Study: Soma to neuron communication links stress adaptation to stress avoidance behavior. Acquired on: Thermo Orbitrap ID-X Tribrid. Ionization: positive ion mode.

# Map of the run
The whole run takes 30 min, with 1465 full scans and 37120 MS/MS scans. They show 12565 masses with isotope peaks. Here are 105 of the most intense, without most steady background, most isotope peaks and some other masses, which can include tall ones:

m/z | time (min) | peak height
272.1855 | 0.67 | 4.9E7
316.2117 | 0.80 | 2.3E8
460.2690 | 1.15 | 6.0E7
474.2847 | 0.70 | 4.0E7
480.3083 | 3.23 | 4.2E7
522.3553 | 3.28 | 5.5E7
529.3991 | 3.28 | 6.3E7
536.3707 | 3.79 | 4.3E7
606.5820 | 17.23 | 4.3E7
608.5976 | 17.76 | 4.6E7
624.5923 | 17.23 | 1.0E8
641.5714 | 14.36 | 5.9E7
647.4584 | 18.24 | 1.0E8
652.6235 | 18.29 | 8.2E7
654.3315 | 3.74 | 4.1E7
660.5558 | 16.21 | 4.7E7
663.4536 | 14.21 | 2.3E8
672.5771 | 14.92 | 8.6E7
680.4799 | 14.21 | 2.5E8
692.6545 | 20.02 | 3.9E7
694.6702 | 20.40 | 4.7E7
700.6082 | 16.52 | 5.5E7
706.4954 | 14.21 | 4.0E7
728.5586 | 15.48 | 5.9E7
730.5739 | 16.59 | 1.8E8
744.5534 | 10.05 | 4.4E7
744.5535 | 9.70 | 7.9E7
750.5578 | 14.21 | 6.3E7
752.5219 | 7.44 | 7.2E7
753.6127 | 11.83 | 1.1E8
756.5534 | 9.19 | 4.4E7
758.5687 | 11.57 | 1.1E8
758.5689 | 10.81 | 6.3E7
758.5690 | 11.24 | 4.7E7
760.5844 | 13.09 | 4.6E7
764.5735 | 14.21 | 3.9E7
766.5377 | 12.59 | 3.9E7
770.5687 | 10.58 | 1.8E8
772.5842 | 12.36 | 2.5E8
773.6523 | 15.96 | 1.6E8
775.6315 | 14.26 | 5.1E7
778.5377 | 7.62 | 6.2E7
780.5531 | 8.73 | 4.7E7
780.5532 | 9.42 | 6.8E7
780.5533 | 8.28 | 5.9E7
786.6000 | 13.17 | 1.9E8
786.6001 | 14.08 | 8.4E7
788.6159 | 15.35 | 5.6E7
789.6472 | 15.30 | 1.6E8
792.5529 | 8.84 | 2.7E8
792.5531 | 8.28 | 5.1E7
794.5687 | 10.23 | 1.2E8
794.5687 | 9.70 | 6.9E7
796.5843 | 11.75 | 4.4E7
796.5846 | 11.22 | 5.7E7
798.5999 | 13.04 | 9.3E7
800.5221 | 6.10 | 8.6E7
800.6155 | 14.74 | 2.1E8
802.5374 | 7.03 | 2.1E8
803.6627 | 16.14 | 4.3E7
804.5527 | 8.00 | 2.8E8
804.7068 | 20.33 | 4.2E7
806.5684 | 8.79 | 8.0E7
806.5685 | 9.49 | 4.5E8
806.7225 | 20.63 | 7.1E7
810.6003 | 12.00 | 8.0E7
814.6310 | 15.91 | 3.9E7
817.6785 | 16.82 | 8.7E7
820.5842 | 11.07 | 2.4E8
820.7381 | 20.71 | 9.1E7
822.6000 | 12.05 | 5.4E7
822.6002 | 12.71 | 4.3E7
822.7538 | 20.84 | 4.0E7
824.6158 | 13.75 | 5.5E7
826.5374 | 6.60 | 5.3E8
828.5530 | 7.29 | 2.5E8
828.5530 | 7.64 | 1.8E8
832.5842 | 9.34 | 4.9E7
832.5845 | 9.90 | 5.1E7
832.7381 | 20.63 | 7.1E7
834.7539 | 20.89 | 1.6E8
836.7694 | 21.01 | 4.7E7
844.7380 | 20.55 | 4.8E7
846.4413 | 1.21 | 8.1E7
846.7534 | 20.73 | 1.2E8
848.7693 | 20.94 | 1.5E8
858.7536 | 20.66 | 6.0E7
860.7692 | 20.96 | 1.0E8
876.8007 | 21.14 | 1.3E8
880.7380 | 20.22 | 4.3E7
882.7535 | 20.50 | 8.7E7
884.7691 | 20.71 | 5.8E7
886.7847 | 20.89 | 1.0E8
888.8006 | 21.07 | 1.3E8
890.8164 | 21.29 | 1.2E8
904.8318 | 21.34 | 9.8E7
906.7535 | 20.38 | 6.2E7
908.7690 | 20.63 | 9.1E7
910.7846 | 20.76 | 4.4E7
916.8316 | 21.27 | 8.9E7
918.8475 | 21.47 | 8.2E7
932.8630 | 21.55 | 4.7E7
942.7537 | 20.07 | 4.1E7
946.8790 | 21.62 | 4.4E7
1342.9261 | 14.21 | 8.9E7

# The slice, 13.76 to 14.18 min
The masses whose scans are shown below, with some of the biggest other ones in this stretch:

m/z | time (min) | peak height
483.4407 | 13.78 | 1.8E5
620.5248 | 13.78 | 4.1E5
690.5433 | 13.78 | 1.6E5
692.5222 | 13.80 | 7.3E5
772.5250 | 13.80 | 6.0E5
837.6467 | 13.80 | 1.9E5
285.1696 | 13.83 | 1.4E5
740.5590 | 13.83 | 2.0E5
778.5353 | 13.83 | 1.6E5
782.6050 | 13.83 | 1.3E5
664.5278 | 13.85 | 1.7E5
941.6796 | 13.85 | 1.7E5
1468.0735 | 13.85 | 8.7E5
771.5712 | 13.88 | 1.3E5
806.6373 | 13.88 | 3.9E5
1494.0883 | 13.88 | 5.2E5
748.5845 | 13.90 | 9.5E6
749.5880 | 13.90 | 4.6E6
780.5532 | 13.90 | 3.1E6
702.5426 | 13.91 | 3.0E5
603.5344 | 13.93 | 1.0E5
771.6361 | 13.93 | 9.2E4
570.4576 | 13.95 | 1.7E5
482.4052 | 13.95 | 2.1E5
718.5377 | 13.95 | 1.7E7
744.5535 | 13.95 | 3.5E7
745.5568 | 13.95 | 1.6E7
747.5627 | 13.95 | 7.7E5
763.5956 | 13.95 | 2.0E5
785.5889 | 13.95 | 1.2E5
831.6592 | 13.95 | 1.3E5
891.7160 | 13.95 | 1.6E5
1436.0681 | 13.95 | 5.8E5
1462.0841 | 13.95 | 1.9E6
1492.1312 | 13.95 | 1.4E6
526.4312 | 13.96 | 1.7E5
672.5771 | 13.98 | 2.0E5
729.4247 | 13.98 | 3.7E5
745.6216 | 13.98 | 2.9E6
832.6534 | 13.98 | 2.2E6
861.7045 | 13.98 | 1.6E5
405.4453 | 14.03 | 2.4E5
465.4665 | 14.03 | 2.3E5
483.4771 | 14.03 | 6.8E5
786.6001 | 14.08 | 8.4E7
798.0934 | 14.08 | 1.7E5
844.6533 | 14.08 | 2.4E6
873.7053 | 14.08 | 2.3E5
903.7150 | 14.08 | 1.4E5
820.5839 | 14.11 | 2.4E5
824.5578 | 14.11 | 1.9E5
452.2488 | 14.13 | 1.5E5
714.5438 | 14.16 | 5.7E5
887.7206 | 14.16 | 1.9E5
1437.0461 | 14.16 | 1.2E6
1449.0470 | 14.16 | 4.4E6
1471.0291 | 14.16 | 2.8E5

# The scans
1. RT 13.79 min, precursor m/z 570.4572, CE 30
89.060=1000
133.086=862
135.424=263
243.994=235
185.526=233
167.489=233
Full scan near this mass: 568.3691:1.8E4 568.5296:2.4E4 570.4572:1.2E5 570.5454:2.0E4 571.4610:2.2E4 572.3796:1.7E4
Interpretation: Likely formula C29H60O9 ([M+NH4]+, ion C29H64NO9+).
Fragment ions: m/z 133.086 C6H13O3+; m/z 89.060 C4H9O2+

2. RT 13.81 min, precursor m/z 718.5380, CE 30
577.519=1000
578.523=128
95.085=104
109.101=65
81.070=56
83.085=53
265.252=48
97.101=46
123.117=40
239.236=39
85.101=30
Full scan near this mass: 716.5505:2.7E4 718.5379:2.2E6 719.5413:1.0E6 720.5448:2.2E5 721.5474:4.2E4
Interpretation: Level 3: PE 34:1 | C39H76NO8P | [M+H]+.
Fragment ions: m/z 577.519 C37H69O4+; m/z 265.252 C18H33O+; m/z 109.101 C8H13+; m/z 97.101 C7H13+; m/z 95.085 C7H11+; m/z 83.085 C6H11+; m/z 81.070 C6H9+

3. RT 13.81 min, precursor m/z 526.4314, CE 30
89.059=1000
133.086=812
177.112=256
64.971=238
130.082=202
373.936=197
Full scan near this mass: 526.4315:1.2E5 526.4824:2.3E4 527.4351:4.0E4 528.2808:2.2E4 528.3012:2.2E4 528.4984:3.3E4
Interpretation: Likely formula C27H56O8 ([M+NH4]+, ion C27H60NO8+). Class: Organooxygen compounds.
Possible structures for C27H56O8 [M+NH4]+ (probability): CCCCCCCCCCCCCOCCOCCOCCOCCOCCOCCOCCO 19%; CCCCCCCCCCCC(C)OCCOCCOCCOCCOCCOCCOCCO (in silico) 10%; none of these 71%

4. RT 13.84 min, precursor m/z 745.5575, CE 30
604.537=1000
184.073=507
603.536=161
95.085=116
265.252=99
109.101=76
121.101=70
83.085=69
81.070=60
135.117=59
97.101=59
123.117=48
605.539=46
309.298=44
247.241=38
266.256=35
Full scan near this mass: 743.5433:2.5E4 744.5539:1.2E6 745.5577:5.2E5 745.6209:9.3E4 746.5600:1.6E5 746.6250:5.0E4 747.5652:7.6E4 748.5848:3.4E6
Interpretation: The ion is C41H79NO8P+. What was isolated is the M+1 isotope of that ion.

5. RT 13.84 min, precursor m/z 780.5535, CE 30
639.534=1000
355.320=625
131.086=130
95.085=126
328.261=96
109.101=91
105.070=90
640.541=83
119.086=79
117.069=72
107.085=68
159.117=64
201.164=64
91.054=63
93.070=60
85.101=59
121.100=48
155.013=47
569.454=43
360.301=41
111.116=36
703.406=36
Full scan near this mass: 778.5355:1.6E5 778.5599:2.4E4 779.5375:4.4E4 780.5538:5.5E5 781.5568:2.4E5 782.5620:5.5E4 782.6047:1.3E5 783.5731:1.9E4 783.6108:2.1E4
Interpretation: PE 39:5, C44H78NO8P, [M+H]+; phosphatidylethanolamine by its class-specific fragments. Only the total of carbons and double bonds is known.
Fragment ions: m/z 640.541 C38H75NO4P+; m/z 639.534 C42H71O4+; m/z 355.320 C22H43O3+; m/z 201.164 C15H21+; m/z 159.117 C12H15+; m/z 131.086 C10H11+; m/z 121.100 C9H13+; m/z 119.086 C9H11+; m/z 117.069 C9H9+; m/z 109.101 C8H13+; m/z 107.085 C8H11+; m/z 105.070 C8H9+; m/z 95.085 C7H11+; m/z 93.070 C7H9+; m/z 91.054 C7H7+; m/z 85.101 C6H13+

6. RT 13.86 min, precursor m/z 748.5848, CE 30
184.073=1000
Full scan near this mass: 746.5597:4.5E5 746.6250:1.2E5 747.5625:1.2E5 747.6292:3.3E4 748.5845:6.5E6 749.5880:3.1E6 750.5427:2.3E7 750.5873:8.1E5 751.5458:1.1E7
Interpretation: Likely formula C41H82NO8P ([M+H]+, ion C41H83NO8P+). Class: Glycerophospholipids.
Fragment ions: m/z 184.073 C5H15NO4P+

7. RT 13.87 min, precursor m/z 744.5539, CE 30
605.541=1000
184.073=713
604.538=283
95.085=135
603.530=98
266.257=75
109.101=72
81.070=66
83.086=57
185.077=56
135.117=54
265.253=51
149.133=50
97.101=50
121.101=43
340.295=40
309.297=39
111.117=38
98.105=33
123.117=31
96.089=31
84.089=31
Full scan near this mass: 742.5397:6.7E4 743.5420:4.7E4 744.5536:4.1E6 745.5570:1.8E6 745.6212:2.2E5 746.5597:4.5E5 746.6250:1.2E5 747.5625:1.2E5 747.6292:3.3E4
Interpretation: The ion is C41H79NO8P+. Class: Glycerophospholipids.
Fragment ions: m/z 265.253 C18H33O+; m/z 184.073 C5H15NO4P+; m/z 149.133 C11H17+; m/z 135.117 C10H15+; m/z 121.101 C9H13+; m/z 109.101 C8H13+; m/z 97.101 C7H13+; m/z 95.085 C7H11+; m/z 83.086 C6H11+; m/z 81.070 C6H9+

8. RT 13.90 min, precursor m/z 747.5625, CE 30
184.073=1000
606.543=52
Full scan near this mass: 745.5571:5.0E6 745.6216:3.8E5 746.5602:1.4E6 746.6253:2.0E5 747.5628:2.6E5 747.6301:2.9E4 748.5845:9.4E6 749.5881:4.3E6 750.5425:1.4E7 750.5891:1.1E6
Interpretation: Best ion formula, uncertain: C40H80N2O8P+. Another ion of the same compound would help confirm this.
Fragment ions: m/z 606.543 C38H72NO4+; m/z 184.073 C5H15NO4P+

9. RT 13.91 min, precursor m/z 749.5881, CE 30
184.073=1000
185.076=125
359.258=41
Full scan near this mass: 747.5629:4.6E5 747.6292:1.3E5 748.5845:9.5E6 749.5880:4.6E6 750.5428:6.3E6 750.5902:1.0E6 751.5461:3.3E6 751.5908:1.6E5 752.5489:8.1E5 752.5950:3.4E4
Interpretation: Lipid PC 33:0 (C41H82NO8P, [M+H]+); chains and positions are not fixed. What was isolated is the M+1 isotope of that ion.

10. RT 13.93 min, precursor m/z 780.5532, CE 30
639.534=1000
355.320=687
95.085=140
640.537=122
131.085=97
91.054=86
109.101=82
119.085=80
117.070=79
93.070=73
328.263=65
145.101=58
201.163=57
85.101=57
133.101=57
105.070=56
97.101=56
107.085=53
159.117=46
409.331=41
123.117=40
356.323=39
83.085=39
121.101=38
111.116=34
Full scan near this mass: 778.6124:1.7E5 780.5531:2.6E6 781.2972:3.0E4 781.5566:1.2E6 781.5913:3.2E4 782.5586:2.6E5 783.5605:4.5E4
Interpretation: Lipid: PE 39:5 (C44H78NO8P, [M+H]+). Only the total of carbons and double bonds is known.
Fragment ions: m/z 639.534 C42H71O4+; m/z 409.331 C25H45O4+; m/z 355.320 C22H43O3+; m/z 328.263 C22H34NO+; m/z 201.163 C15H21+; m/z 159.117 C12H15+; m/z 145.101 C11H13+; m/z 133.101 C10H13+; m/z 131.085 C10H11+; m/z 123.117 C9H15+; m/z 119.085 C9H11+; m/z 117.070 C9H9+; m/z 109.101 C8H13+; m/z 107.085 C8H11+; m/z 105.070 C8H9+; m/z 97.101 C7H13+; m/z 95.085 C7H11+; m/z 93.070 C7H9+; m/z 91.054 C7H7+; m/z 85.101 C6H13+

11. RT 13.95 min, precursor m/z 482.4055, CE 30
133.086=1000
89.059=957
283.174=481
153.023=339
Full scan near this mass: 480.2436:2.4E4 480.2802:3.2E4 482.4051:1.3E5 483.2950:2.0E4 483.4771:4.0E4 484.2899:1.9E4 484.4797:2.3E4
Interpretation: Likely formula C25H52O7 ([M+NH4]+, ion C25H56NO7+). Class: Organooxygen compounds. A better scan would help confirm this.
Fragment ions: m/z 283.174 C12H27O7+

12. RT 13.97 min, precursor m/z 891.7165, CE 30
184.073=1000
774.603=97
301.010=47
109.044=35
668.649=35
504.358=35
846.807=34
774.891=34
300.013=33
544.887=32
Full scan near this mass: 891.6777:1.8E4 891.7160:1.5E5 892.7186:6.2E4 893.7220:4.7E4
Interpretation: Tentatively the lipid PS O-43:1 (C49H96NO9P, [M+NH4]+).
Fragment ions: m/z 184.073 C5H15NO4P+

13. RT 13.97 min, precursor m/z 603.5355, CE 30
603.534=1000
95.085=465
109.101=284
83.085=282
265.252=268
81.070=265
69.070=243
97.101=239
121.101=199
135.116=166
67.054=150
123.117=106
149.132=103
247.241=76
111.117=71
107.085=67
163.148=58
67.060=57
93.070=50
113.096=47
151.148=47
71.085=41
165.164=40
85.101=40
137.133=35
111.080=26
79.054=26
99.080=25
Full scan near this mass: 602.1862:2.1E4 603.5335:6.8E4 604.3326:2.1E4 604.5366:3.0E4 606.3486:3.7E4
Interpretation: The ion is C39H71O4+. Class: Glycerolipids.
Fragment ions: m/z 603.534 C39H71O4+ (precursor); m/z 265.252 C18H33O+; m/z 247.241 C18H31+; m/z 165.164 C12H21+; m/z 163.148 C12H19+; m/z 151.148 C11H19+; m/z 149.132 C11H17+; m/z 137.133 C10H17+; m/z 135.116 C10H15+; m/z 123.117 C9H15+; m/z 121.101 C9H13+; m/z 113.096 C7H13O+; m/z 111.117 C8H15+; m/z 111.080 C7H11O+; m/z 109.101 C8H13+; m/z 107.085 C8H11+; m/z 99.080 C6H11O+; m/z 97.101 C7H13+; m/z 95.085 C7H11+; m/z 93.070 C7H9+; m/z 85.101 C6H13+; m/z 83.085 C6H11+; m/z 81.070 C6H9+; m/z 79.054 C6H7+; m/z 71.085 C5H11+; m/z 69.070 C5H9+; m/z 67.054 C5H7+

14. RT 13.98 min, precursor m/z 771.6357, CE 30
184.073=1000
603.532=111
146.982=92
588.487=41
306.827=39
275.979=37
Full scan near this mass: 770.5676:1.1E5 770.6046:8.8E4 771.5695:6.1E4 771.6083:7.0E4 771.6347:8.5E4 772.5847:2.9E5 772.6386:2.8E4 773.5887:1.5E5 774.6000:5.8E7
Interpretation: Lipid SM 39:2;O2 (C44H87N2O6P, [M+H]+); chains and positions are not fixed. A better scan would help confirm this. The spectrum may be mixed.
Fragment ions: m/z 184.073 C5H15NO4P+

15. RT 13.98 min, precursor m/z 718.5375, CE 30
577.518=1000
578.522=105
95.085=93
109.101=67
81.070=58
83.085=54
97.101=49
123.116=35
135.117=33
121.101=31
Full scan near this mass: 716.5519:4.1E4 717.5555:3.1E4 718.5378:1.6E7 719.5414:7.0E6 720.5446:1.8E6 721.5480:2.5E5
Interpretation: [M+H]+ of PE 34:1, C39H76NO8P (rule-based lipid annotation).
Fragment ions: m/z 577.518 C37H69O4+; m/z 109.101 C8H13+; m/z 97.101 C7H13+; m/z 95.085 C7H11+; m/z 83.085 C6H11+; m/z 81.070 C6H9+

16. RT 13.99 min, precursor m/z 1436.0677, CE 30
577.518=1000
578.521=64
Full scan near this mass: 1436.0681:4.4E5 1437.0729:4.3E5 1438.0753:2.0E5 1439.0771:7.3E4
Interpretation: Appears at about the same time as scan 2, and together they fit one molecule, C39H76NO8P, as [M+H]+ there and [2M+H]+ here. That would make the ion C78H153N2O16P2+.

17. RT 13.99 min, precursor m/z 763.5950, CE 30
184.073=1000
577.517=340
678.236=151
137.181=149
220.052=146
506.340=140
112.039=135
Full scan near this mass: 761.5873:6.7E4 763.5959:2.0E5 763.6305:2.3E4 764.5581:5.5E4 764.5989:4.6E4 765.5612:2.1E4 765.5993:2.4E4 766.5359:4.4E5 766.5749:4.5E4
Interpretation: Likely formula C41H80NO8P ([M+NH4]+, ion C41H84N2O8P+).
Fragment ions: m/z 577.517 C37H69O4+; m/z 184.073 C5H15NO4P+; m/z 112.039 C5H6NO2+

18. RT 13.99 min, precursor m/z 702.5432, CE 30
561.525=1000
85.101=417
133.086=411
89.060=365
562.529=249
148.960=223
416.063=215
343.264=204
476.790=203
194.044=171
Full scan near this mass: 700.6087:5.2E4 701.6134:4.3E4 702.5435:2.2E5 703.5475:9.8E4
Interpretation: Best ion formula, uncertain: C39H77NO7P+.

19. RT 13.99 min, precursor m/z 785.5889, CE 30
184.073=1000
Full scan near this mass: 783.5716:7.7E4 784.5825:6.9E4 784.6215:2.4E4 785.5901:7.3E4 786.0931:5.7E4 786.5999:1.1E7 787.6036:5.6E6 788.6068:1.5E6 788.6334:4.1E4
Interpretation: Tentatively the lipid PC 36:3 (C44H82NO8P, [M+H]+). What was isolated is the M+1 isotope of that ion.

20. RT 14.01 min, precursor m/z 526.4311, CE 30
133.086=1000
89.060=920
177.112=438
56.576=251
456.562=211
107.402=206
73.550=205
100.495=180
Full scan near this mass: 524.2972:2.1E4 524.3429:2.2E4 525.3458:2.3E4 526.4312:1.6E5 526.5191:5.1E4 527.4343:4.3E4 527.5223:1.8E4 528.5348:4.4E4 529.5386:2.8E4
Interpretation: Likely formula C27H56O8 ([M+NH4]+, ion C27H60NO8+). Class: Organooxygen compounds.
Possible structures for C27H56O8 [M+NH4]+ (probability): CCCCCCCCCCCCCOCCOCCOCCOCCOCCOCCOCCO 19%; CCCCCCCCCCCC(C)OCCOCCOCCOCCOCCOCCOCCO (in silico) 10%; none of these 71%

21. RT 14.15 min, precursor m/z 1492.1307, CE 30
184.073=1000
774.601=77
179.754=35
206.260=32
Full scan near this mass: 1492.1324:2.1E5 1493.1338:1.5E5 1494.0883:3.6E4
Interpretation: Appears at about the same time as scan 17, and the two masses fit one molecule, C41H80NO8P, as [M+NH4]+ there and [2M+H]+ here. Tentatively the lipid PC 33:1 (C41H80NO8P, [2M+H]+). Another ion of the same compound would help confirm this.
Fragment ions: m/z 184.073 C5H15NO4P+

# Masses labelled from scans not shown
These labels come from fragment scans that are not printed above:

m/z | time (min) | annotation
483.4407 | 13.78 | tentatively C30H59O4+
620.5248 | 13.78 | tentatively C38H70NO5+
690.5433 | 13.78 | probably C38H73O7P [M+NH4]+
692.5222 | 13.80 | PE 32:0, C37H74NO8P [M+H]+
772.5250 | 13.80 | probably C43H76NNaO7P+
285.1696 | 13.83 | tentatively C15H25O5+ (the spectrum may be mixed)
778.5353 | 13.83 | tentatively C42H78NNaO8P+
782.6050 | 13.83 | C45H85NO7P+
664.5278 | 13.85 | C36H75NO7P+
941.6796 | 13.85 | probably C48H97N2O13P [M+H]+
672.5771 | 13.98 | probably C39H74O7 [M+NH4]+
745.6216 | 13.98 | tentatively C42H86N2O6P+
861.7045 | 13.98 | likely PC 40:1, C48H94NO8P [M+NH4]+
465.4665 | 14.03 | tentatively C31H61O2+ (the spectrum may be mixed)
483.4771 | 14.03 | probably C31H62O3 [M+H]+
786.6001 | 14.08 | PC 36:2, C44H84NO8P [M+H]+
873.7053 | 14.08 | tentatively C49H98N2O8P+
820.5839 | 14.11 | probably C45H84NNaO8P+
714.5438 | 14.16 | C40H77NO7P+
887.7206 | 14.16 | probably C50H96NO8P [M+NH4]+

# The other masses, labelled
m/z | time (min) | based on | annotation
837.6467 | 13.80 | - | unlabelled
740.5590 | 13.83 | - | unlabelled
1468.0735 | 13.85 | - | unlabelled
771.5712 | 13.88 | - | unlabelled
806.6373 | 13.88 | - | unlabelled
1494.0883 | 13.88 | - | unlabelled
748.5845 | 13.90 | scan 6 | probably C41H82NO8P [M+H]+
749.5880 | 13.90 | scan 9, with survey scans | probably an isotope peak of 748.5845
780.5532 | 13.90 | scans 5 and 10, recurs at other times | PE 39:5, C44H78NO8P [M+H]+ (perhaps background, or a peak's tail)
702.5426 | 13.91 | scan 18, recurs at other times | tentatively C39H77NO7P+ (perhaps background, or a peak's tail)
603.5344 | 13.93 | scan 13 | C39H71O4+
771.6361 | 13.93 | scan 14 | likely SM 39:2;O2, C44H87N2O6P [M+H]+ (the spectrum may be mixed)
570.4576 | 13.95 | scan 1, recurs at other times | probably C29H60O9 [M+NH4]+ (perhaps background, or a peak's tail)
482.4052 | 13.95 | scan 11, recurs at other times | probably C25H52O7 [M+NH4]+ (perhaps background, or a peak's tail)
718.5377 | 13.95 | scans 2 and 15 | PE 34:1, C39H76NO8P [M+H]+
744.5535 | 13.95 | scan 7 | C41H79NO8P+
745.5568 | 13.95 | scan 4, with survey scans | probably an isotope peak of 744.5535
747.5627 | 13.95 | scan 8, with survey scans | probably an isotope peak of 744.5535, and not the ion that its scan alone suggests
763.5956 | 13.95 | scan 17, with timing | probably [M+NH4]+ of the molecule that gives 1492.1312 (tentatively PC 33:1)
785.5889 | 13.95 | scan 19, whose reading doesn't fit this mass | unlabelled
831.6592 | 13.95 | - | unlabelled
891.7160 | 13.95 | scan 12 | tentatively PS O-43:1, C49H96NO9P [M+NH4]+
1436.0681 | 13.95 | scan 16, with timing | probably [2M+H]+ of the molecule that gives 718.5377 (PE 34:1)
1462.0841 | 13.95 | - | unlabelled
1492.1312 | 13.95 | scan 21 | tentatively PC 33:1, C41H80NO8P [2M+H]+
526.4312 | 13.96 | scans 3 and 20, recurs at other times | probably C27H56O8 [M+NH4]+ (perhaps background, or a peak's tail)
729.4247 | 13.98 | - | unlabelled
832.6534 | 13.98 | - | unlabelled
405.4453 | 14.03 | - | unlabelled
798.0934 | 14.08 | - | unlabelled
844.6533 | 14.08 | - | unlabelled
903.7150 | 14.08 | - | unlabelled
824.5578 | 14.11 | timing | probably [M+K]+ of the molecule that gives 786.6001 (PC 36:2)
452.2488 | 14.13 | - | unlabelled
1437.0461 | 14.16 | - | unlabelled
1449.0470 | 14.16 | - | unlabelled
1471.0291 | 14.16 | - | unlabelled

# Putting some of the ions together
- At 13.95 min, 2 masses probably come from one molecule, PE 34:1 (C39H76NO8P): 718.5377 [M+H]+ and 1436.0681 [2M+H]+.
- At 13.95 min, 2 masses probably come from one molecule, tentatively PC 33:1 (C41H80NO8P): 1492.1312 [2M+H]+ and 763.5956 [M+NH4]+.
- At 14.08 min, 2 masses probably come from one molecule, PC 36:2 (C44H84NO8P): 786.6001 [M+H]+ and 824.5578 [M+K]+.